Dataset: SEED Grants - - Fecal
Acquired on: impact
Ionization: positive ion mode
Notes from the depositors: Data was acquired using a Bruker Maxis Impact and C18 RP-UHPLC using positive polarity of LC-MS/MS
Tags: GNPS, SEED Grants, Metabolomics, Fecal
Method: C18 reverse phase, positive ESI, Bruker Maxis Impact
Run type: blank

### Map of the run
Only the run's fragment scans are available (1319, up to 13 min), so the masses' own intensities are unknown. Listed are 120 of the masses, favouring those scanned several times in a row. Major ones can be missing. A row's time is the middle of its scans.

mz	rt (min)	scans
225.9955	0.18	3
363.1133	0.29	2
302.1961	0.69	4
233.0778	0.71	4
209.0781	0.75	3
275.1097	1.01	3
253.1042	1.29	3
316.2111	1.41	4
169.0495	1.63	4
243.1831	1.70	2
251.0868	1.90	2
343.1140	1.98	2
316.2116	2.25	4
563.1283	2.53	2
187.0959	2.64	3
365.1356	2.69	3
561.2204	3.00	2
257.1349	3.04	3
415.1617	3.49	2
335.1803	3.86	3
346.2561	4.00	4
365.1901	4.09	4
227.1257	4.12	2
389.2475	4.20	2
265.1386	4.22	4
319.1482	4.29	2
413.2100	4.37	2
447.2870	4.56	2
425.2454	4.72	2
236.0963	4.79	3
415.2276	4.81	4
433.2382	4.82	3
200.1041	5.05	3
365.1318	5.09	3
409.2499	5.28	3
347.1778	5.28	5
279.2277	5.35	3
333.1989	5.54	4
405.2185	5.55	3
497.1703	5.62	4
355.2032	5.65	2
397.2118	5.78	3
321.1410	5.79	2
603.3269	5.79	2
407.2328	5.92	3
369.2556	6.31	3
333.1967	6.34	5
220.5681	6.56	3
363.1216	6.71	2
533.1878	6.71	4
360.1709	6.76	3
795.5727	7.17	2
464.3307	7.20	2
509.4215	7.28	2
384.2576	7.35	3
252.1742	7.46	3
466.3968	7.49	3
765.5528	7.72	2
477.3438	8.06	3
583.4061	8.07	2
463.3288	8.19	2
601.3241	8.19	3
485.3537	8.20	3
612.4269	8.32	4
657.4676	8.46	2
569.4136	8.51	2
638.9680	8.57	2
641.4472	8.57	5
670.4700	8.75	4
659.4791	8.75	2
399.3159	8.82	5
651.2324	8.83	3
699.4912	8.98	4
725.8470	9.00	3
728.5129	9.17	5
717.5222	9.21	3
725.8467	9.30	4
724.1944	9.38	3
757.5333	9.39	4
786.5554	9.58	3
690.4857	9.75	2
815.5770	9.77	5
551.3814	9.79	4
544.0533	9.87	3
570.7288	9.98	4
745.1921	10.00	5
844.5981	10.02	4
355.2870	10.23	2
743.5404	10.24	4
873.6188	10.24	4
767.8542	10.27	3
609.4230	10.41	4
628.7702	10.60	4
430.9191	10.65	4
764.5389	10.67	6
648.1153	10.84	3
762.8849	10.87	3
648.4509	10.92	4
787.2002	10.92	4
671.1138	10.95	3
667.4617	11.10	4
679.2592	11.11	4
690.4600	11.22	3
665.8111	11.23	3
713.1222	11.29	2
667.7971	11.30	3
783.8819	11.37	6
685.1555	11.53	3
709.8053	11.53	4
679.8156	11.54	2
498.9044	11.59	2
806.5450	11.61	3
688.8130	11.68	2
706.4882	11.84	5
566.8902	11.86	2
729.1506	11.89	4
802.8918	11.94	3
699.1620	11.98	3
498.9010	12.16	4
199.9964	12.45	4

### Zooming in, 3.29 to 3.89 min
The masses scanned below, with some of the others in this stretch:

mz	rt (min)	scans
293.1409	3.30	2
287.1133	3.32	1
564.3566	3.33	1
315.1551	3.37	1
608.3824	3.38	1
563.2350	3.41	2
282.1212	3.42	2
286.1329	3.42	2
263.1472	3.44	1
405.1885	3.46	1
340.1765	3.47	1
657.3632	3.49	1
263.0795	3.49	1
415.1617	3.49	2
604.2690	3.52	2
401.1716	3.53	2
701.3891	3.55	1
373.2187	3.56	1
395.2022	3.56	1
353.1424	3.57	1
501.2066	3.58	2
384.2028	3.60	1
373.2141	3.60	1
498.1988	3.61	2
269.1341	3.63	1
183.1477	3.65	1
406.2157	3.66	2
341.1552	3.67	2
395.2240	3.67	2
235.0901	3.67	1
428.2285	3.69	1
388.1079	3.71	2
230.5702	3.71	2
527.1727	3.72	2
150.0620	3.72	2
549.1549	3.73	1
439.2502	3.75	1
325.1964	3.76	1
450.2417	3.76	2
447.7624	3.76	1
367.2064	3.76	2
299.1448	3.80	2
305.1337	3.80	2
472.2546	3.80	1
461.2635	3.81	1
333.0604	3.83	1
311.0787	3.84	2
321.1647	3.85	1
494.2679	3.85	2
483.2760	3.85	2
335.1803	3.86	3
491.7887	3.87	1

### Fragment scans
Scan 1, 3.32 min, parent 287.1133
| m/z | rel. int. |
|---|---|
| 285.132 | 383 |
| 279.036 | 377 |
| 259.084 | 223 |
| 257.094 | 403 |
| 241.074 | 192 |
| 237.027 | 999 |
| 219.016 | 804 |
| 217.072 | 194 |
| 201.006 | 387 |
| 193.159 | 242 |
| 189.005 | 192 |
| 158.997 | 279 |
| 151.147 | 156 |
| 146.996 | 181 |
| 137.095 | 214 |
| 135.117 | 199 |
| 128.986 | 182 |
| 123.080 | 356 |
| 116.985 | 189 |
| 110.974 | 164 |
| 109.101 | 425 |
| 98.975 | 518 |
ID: Mass differences fit C2H4 to 259.084, C2H6O to 241.074.

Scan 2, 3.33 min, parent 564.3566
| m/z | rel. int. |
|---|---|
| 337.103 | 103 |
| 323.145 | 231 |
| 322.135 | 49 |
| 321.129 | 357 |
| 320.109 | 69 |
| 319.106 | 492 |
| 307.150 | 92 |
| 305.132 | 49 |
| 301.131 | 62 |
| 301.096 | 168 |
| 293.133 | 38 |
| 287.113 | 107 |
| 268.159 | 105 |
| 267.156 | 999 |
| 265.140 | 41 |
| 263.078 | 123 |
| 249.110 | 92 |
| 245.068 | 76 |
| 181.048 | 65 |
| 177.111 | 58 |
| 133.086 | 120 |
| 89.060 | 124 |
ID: Ion formula probably C24H54NO13+. Much of the strong signal is not assigned to this ion.

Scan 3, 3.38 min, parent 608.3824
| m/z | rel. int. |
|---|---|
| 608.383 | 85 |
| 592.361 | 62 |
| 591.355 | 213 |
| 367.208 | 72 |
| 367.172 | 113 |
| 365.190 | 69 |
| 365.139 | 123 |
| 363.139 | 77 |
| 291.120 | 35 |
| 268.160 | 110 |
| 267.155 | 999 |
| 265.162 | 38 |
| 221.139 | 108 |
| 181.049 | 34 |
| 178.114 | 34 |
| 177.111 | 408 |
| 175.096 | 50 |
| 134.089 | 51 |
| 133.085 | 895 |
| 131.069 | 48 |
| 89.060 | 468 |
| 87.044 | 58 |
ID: Ion formula C26H58NO14+; adduct and structure open. (p = 1.00). Class: Organooxygen compounds.
Peaks: m/z 87.044 C4H7O2+; m/z 89.060 C4H9O2+; m/z 131.069 C6H11O3+; m/z 133.085 C6H13O3+; m/z 175.096 C8H15O4+; m/z 177.111 C8H17O4+; m/z 221.139 C10H21O5+; m/z 591.355 C26H55O14+ (loss of NH3); m/z 608.383 precursor

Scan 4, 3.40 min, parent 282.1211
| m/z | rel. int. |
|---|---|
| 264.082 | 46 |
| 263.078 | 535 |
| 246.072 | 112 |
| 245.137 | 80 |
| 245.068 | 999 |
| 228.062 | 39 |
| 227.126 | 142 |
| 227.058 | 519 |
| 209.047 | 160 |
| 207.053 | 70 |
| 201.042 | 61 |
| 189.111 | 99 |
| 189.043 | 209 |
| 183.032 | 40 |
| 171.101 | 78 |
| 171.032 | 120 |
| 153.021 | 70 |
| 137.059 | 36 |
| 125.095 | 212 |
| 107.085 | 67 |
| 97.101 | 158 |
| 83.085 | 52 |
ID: Low-mass fragments fit 97.101 C7H13+, 83.085 C6H11+.

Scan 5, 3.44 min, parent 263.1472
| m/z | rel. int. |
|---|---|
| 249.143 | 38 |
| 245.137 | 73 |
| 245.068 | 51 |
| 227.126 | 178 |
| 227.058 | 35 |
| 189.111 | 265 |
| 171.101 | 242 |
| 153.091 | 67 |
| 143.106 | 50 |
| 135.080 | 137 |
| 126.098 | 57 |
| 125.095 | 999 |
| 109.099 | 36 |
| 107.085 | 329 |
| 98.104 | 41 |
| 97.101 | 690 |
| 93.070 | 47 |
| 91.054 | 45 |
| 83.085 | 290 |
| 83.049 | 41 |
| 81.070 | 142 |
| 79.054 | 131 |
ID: Level 3: C12H22O6 | [M+H]+ | MG 9:1;O2 or isomer. (monoacylglycerol).
Peaks: m/z 79.054 C6H7+; m/z 81.070 C6H9+; m/z 83.049 C5H7O+; m/z 83.085 C6H11+; m/z 91.054 C7H7+; m/z 93.070 C7H9+; m/z 97.101 C7H13+; m/z 107.085 C8H11+; m/z 125.095 C8H13O+; m/z 135.080 C9H11O+; m/z 143.106 C8H15O2+; m/z 153.091 C9H13O2+; m/z 171.101 C9H15O3+ (loss of C3H8O3); m/z 189.111 C9H17O4+ (loss of C3H6O2); m/z 227.126 C12H19O4+ (loss of 2 H2O); m/z 245.137 C12H21O5+ (loss of H2O)

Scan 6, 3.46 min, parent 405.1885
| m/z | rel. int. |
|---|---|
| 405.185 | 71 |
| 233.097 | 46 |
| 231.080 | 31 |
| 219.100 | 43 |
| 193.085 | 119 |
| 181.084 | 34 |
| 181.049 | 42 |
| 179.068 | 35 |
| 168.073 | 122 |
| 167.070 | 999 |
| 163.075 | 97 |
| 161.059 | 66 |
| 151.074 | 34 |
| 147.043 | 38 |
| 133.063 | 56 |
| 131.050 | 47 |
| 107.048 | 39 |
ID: C22H29O7+; most likely C22H28O7 as [M+H]+. No structure assigned. (p = 0.75).
Peaks: m/z 131.050 C9H7O+; m/z 133.063 C9H9O+; m/z 161.059 C10H9O2+; m/z 163.075 C10H11O2+; m/z 167.070 C9H11O3+; m/z 181.049 C9H9O4+; m/z 193.085 C11H13O3+; m/z 219.100 C13H15O3+
Candidates, with the chance of each: 5,5'-Dimethoxysecoisolariciresinol, COc1cc(CC(CO)C(CO)Cc2cc(OC)c(O)c(OC)c2)cc(OC)c1O as [M+H-H2O]+ 0.14; COc1cc(CCC(=O)CC(O)CCc2cc(OC)c(O)c(OC)c2)ccc1O as [M+H]+ 0.07; COc1cc(CCC2CC(O)CC(c3cc(OC)c(O)c(OC)c3)O2)ccc1O as [M+H]+ 0.05; not listed 0.74

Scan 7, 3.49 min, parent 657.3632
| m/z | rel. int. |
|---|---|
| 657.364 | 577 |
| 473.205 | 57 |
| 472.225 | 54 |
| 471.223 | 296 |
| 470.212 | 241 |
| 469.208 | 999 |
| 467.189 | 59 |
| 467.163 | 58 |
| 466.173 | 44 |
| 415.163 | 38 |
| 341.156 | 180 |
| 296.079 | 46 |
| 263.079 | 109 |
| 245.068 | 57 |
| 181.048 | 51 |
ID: Ion formula probably C28H58NaO15+. This ion alone may not settle the call.

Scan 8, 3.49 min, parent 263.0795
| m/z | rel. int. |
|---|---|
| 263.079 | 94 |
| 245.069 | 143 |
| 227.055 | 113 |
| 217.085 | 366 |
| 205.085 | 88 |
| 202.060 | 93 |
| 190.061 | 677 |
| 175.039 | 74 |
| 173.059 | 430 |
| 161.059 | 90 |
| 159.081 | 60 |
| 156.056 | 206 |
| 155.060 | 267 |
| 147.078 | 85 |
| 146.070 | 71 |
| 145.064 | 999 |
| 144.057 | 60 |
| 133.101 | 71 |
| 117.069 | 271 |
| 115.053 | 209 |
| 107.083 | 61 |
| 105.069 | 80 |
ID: Likely calcium adduct ion: CaC9H19O6+. (p = 0.50)

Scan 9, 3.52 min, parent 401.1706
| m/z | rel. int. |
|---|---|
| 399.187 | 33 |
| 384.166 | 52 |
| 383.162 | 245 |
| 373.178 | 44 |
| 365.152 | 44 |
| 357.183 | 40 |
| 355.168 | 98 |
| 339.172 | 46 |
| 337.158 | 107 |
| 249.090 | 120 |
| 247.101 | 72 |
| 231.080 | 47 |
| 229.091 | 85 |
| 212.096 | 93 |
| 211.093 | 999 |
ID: Mass differences fit H2O to 383.162, CH2O2 + H2O to 337.158.

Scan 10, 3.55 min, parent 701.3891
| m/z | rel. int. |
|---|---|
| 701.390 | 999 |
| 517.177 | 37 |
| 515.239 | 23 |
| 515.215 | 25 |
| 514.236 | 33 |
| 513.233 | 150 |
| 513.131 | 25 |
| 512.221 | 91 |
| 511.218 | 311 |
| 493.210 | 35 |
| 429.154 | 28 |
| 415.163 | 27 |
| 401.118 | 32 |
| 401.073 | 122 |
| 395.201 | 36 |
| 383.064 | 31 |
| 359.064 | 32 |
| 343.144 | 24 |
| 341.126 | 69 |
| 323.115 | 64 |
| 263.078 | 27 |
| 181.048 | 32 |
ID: Ion formula probably C30H62NaO16+. This ion alone may not settle the call.

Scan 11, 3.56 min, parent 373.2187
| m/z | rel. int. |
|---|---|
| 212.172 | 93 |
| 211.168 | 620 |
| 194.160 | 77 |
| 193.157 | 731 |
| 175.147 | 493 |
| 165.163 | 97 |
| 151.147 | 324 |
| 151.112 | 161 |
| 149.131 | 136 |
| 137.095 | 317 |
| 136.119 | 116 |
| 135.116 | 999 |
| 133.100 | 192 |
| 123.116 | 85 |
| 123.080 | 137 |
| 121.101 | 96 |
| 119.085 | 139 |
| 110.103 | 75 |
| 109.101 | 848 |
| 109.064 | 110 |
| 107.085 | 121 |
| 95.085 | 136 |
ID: C19H33O7+; most likely C19H32O7 as [M+H]+. No structure assigned. (p = 0.97). Class: Fatty Acyls.
Peaks: m/z 95.085 C7H11+; m/z 107.085 C8H11+; m/z 109.064 C7H9O+; m/z 109.101 C8H13+; m/z 119.085 C9H11+; m/z 121.101 C9H13+; m/z 123.080 C8H11O+; m/z 123.116 C9H15+; m/z 133.100 C10H13+; m/z 135.116 C10H15+; m/z 137.095 C9H13O+; m/z 151.112 C10H15O+; m/z 151.147 C11H19+; m/z 165.163 C12H21+; m/z 175.147 C13H19+; m/z 193.157 C13H21O+; m/z 211.168 C13H23O2+
Candidates for C19H32O7 [M+H]+, with the chance of each: CC1=CC(=O)CC(C)(C)C1CCC(C)OC1OC(CO)C(O)C(O)C1O 0.12; not listed 0.88

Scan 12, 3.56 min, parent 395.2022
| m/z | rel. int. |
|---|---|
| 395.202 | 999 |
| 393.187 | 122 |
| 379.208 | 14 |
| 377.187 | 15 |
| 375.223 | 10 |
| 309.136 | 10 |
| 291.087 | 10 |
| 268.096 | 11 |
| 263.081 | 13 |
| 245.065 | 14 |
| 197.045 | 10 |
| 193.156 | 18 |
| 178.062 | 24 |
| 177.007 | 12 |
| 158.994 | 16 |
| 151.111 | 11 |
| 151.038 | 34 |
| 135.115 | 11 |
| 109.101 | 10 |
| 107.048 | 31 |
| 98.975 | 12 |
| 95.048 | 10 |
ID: Comes out with scan 11, and together they fit one molecule, C19H32O7, as [M+H]+ there and [M+Na]+ here. The ion is then C19H32NaO7+.

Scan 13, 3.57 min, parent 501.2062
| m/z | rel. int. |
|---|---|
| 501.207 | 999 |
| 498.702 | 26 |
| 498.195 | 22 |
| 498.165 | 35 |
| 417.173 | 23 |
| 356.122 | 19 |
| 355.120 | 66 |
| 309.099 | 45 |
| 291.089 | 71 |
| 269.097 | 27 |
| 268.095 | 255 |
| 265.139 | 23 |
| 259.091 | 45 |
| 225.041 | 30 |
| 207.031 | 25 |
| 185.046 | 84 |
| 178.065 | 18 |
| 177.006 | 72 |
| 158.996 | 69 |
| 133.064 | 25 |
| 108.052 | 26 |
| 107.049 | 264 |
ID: [M+Na]+ of C25H34O9; a weak lead is OCC1OC(OC(CCc2ccc(O)cc2)CC(O)CCc2ccc(O)cc2)C(O)C(O)C1O or something close to it. (p = 0.51).
Peaks: m/z 185.046 C8H9O5+; m/z 207.031 C10H7O5+; m/z 225.041 C10H9O6+; m/z 265.139 C13H22NaO4+; m/z 291.089 C15H15O6+; m/z 309.099 C15H17O7+

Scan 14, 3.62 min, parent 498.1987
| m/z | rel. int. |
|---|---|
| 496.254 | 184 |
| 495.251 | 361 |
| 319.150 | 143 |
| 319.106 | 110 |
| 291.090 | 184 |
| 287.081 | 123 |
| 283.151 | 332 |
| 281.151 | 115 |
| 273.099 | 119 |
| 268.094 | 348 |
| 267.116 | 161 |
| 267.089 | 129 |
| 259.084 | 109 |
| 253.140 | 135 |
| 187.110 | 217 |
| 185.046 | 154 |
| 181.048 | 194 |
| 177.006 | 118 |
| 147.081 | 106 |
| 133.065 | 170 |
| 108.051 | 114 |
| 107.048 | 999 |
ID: Ion formula probably C23H32NO11+. (p = 0.69).
Peaks: m/z 107.048 C7H7O+; m/z 133.065 C9H9O+; m/z 147.081 C10H11O+; m/z 181.048 C9H9O4+; m/z 185.046 C8H9O5+; m/z 187.110 C13H15O+; m/z 267.089 C13H15O6+; m/z 267.116 C21H15+; m/z 273.099 C12H17O7+; m/z 281.151 C19H21O2+; m/z 283.151 C22H19+; m/z 291.090 C8H19O11+

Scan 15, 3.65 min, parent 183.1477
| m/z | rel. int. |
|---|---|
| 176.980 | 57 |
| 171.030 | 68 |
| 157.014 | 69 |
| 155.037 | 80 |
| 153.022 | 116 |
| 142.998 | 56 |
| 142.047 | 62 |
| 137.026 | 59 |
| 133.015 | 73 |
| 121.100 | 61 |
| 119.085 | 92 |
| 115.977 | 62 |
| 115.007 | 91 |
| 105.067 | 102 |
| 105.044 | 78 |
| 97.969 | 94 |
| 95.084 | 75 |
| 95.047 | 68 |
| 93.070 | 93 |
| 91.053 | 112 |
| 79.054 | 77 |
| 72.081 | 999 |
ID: C10H19N2O+; most likely C10H18N2O as [M+H]+. No structure assigned. This scan alone may not settle the call. (p = 0.71).
Peaks: m/z 72.081 C4H10N+; m/z 79.054 C6H7+; m/z 91.053 C7H7+; m/z 93.070 C7H9+ (loss of C3H10N2O); m/z 95.084 C7H11+ (loss of C3H8N2O); m/z 119.085 C9H11+; m/z 121.100 C9H13+ (loss of CH6N2O)

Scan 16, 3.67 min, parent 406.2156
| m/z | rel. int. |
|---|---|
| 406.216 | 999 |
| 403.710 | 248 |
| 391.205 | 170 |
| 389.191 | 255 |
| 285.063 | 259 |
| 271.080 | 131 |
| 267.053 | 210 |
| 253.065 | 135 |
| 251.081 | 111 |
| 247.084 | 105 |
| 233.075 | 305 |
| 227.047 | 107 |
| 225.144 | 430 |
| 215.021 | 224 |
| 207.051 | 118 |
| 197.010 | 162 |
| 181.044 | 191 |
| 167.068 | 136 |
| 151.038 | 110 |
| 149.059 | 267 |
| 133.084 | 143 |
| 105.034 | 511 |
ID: Mass differences fit NH3 to 389.191.

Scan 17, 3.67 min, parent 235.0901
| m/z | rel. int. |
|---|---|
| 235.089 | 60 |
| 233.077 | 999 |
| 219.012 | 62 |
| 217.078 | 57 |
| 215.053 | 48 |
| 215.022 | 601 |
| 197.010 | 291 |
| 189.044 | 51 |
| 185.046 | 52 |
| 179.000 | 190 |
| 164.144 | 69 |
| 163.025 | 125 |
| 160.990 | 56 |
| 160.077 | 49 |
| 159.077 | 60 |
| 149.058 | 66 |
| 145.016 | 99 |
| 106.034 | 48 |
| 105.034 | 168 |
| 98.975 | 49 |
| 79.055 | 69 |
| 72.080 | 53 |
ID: Low-mass fragments fit 79.055 C6H7+, 72.080 C4H10N+.

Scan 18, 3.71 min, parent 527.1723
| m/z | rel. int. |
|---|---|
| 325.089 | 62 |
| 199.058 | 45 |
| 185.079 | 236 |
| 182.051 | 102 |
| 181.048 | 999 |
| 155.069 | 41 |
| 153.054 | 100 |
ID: [M+H]+ of C24H30O13; a weak lead is COc1cc(C(=O)OCC2OC(Oc3cc(OC)c(OC)c(OC)c3)C(O)C(O)C2O)cc(OC)c1O or something close to it. (p = 0.53). Class: Tannins.
Peaks: m/z 153.054 C8H9O3+; m/z 155.069 C8H11O3+; m/z 181.048 C9H9O4+; m/z 185.079 C9H13O4+; m/z 199.058 C9H11O5+; m/z 325.089 C15H17O8+
Candidates for C24H30O13 [M+H]+, with the chance of each: COc1cc(C(=O)OCC2OC(Oc3cc(OC)c(OC)c(OC)c3)C(O)C(O)C2O)cc(OC)c1O 0.12; COc1cc(OC)c(OC2OC(COC(=O)c3cc(OC)c(O)c(OC)c3)C(O)C(O)C2O)c(OC)c1 (in silico) 0.04; not listed 0.84

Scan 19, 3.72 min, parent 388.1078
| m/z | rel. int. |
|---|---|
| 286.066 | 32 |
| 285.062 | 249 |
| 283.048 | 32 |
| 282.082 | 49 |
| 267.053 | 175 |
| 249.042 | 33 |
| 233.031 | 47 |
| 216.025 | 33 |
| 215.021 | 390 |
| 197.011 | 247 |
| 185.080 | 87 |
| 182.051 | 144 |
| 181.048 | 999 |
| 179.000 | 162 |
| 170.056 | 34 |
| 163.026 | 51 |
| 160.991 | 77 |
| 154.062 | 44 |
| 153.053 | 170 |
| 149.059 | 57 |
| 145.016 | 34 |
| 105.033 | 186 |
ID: Tentative formulas, best first: C16H22NO8S+ 0.18.

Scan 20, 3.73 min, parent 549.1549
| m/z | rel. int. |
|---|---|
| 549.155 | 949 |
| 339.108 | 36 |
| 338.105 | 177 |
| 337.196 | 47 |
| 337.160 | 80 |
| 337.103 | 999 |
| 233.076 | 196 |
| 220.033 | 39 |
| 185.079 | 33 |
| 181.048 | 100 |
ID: Elutes with scan 18, and the two masses fit one molecule, C24H30O13, as [M+H]+ there and [M+Na]+ here. [M+Na]+ of C24H30O13; a weak lead is COc1cc(C(=O)OCC2OC(Oc3cc(OC)c(OC)c(OC)c3)C(O)C(O)C2O)cc(OC)c1O or something close to it. (p = 0.52). Class: Tannins. This ion alone may not settle the call.
Peaks: m/z 181.048 C7H10NaO4+; m/z 233.076 C11H14NaO4+; m/z 337.103 C18H18NaO5+; m/z 549.155 precursor

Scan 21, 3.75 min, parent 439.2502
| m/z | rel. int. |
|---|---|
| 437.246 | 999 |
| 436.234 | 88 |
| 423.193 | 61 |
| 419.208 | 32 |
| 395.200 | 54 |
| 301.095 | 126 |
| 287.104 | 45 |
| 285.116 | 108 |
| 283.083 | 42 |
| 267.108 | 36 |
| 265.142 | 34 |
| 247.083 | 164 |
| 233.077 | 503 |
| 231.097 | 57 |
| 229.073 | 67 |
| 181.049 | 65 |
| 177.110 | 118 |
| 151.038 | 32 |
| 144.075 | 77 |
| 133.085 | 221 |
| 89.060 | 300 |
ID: Low-mass fragments fit 144.075 C5H10N3O2+, 89.060 C4H9O2+. Commonly read as 89.060 (polyethylene glycol unit), though other structures fit.

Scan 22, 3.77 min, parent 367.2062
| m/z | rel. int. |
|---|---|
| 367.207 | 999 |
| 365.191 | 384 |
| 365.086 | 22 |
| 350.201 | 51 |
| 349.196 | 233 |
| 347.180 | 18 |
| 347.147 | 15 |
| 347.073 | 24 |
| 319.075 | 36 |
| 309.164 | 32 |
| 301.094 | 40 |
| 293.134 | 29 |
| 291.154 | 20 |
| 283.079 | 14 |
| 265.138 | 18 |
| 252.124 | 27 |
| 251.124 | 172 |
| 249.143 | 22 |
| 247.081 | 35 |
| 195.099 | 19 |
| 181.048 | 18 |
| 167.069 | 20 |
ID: Mass differences fit H2O to 349.196. Tentative formulas, best first: C15H31N2O8+ 0.39.

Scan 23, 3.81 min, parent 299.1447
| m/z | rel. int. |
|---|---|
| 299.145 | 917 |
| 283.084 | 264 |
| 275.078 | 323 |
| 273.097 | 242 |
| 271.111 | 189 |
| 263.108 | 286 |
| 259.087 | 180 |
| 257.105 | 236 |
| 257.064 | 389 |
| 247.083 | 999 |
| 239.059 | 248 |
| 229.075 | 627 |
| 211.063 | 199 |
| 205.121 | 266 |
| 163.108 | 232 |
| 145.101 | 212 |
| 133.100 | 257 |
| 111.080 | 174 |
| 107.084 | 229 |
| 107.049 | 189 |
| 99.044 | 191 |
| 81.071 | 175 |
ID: Mass differences fit C2H4 to 271.111. Low-mass fragments fit 81.071 C6H9+.

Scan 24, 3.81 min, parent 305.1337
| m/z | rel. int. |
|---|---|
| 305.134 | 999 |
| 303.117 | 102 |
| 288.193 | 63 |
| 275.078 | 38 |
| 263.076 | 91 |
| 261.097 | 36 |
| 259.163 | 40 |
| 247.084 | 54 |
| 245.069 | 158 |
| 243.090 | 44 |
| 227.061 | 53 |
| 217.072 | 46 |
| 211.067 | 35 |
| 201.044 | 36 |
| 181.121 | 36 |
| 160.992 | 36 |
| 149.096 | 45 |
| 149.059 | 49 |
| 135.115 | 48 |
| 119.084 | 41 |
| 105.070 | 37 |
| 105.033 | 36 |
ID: Ion formula probably C15H22NaO5+. This scan alone may not settle the call.

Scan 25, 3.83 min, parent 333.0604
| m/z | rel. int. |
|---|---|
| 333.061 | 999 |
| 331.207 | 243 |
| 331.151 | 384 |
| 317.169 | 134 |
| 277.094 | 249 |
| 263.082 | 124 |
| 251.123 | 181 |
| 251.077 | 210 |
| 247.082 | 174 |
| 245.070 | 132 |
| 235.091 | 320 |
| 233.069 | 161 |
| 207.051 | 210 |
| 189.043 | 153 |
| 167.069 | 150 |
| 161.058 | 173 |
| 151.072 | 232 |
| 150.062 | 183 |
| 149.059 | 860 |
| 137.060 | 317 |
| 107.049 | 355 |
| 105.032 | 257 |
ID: Likely Sulfadimethoxine, COc1cc(NS(=O)(=O)c2ccc(N)cc2)nc(OC)n1 (C12H14N4O4S, [M+Na]+). (p = 0.72). Class: Benzene and substituted derivatives. This ion alone may not settle the call.
Peaks: m/z 137.060 C8H9O2+; m/z 333.061 precursor

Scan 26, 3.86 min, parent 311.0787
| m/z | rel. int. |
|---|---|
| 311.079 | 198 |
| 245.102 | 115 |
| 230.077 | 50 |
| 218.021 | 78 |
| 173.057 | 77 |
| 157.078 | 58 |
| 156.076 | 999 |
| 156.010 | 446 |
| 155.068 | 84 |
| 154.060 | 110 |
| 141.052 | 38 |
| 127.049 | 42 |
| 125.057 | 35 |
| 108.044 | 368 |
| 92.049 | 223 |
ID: Comes out with scan 25, and the two masses fit one molecule, C12H14N4O4S, as [M+Na]+ there and [M+H]+ here. The ion is then C12H15N4O4S+.
Peaks: m/z 92.049 C6H6N+; m/z 108.044 C6H6NO+; m/z 127.049 C5H7N2O2+; m/z 154.060 C6H8N3O2+; m/z 156.076 C6H10N3O2+; m/z 173.057 C6H9N2O4+; m/z 245.102 C12H13N4O2+ (loss of H2O2S); m/z 311.079 precursor

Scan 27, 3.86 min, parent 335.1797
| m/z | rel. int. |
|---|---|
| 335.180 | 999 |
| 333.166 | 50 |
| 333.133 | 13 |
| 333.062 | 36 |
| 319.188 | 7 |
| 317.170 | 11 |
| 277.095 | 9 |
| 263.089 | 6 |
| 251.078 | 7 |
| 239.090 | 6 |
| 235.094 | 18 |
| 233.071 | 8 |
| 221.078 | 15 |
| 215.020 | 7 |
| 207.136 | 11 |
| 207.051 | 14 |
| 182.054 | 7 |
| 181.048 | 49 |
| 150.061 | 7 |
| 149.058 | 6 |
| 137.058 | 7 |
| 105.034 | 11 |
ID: Ion formula probably C18H27N2O2S+. The call may need more than this one scan.

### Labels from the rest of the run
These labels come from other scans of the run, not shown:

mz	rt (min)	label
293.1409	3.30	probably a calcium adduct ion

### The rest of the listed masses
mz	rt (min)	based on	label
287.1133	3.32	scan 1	unknown
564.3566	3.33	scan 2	tentatively C24H54NO13+ (the spectrum may be mixed)
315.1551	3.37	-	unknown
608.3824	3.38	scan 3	C26H58NO14+
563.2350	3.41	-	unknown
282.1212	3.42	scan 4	unknown
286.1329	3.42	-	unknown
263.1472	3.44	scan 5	tentatively MG 9:1;O2 or an isomer, C12H22O6 [M+H]+
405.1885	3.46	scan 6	probably C22H28O7 [M+H]+
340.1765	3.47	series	likely an ethoxylated polymer, in a series 44.026 Da apart in neutral mass
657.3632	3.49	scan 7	tentatively C28H58NaO15+
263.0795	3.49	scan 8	probably a calcium adduct ion
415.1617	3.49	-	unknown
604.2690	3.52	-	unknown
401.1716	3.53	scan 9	unknown
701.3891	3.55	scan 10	tentatively C30H62NaO16+
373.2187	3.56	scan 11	probably C19H32O7 [M+H]+
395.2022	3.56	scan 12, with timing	probably [M+Na]+ of the molecule that gives 373.2187 (C19H32O7)
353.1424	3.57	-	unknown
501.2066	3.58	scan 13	tentatively OCC1OC(OC(CCc2ccc(O)cc2)CC(O)CCc2ccc(O)cc2)C(O)C(O)C1O or an isomer, C25H34O9 [M+Na]+
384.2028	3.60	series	likely an ethoxylated polymer, in a series 44.026 Da apart in neutral mass
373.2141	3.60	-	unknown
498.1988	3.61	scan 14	tentatively C23H32NO11+
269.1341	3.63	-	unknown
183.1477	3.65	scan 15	probably C10H18N2O [M+H]+
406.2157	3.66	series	likely an ethoxylated polymer, in a series 44.026 Da apart in neutral mass
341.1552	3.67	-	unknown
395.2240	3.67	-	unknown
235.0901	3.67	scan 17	unknown
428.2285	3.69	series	likely an ethoxylated polymer, in a series 44.026 Da apart in neutral mass
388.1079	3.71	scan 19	unknown
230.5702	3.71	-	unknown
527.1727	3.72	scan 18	tentatively COc1cc(C(=O)OCC2OC(Oc3cc(OC)c(OC)c(OC)c3)C(O)C(O)C2O)cc(OC)c1O or an isomer, C24H30O13 [M+H]+
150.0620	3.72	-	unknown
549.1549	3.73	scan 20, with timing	probably [M+Na]+ of the molecule that gives 527.1727 (C24H30O13)
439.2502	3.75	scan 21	unknown
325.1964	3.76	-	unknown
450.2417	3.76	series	likely an ethoxylated polymer, in a series 44.026 Da apart in neutral mass
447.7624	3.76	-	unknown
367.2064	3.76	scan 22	unknown
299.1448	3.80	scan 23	unknown
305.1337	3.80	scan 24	tentatively C15H22NaO5+
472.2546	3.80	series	likely an ethoxylated polymer, in a series 44.026 Da apart in neutral mass
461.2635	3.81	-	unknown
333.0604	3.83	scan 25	likely Sulfadimethoxine, C12H14N4O4S [M+Na]+, often an added standard
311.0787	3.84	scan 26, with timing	probably [M+H]+ of the molecule that gives 333.0604 (likely Sulfadimethoxine), often an added standard
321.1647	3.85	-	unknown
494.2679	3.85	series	likely an ethoxylated polymer, in a series 44.026 Da apart in neutral mass
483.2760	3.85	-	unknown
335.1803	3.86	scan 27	tentatively C18H27N2O2S+
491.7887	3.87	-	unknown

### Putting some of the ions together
- At 3.56 min, 2 masses probably come from one molecule, C19H32O7: 373.2187 [M+H]+ and 395.2022 [M+Na]+.
- At 3.72 min, 2 masses probably come from one molecule, tentatively COc1cc(C(=O)OCC2OC(Oc3cc(OC)c(OC)c(OC)c3)C(O)C(O)C2O)cc(OC)c1O or an isomer (C24H30O13): 527.1727 [M+H]+ and 549.1549 [M+Na]+.
- At 3.83 min, 2 masses probably come from one molecule, likely Sulfadimethoxine (C12H14N4O4S), often an added standard: 333.0604 [M+Na]+ and 311.0787 [M+H]+.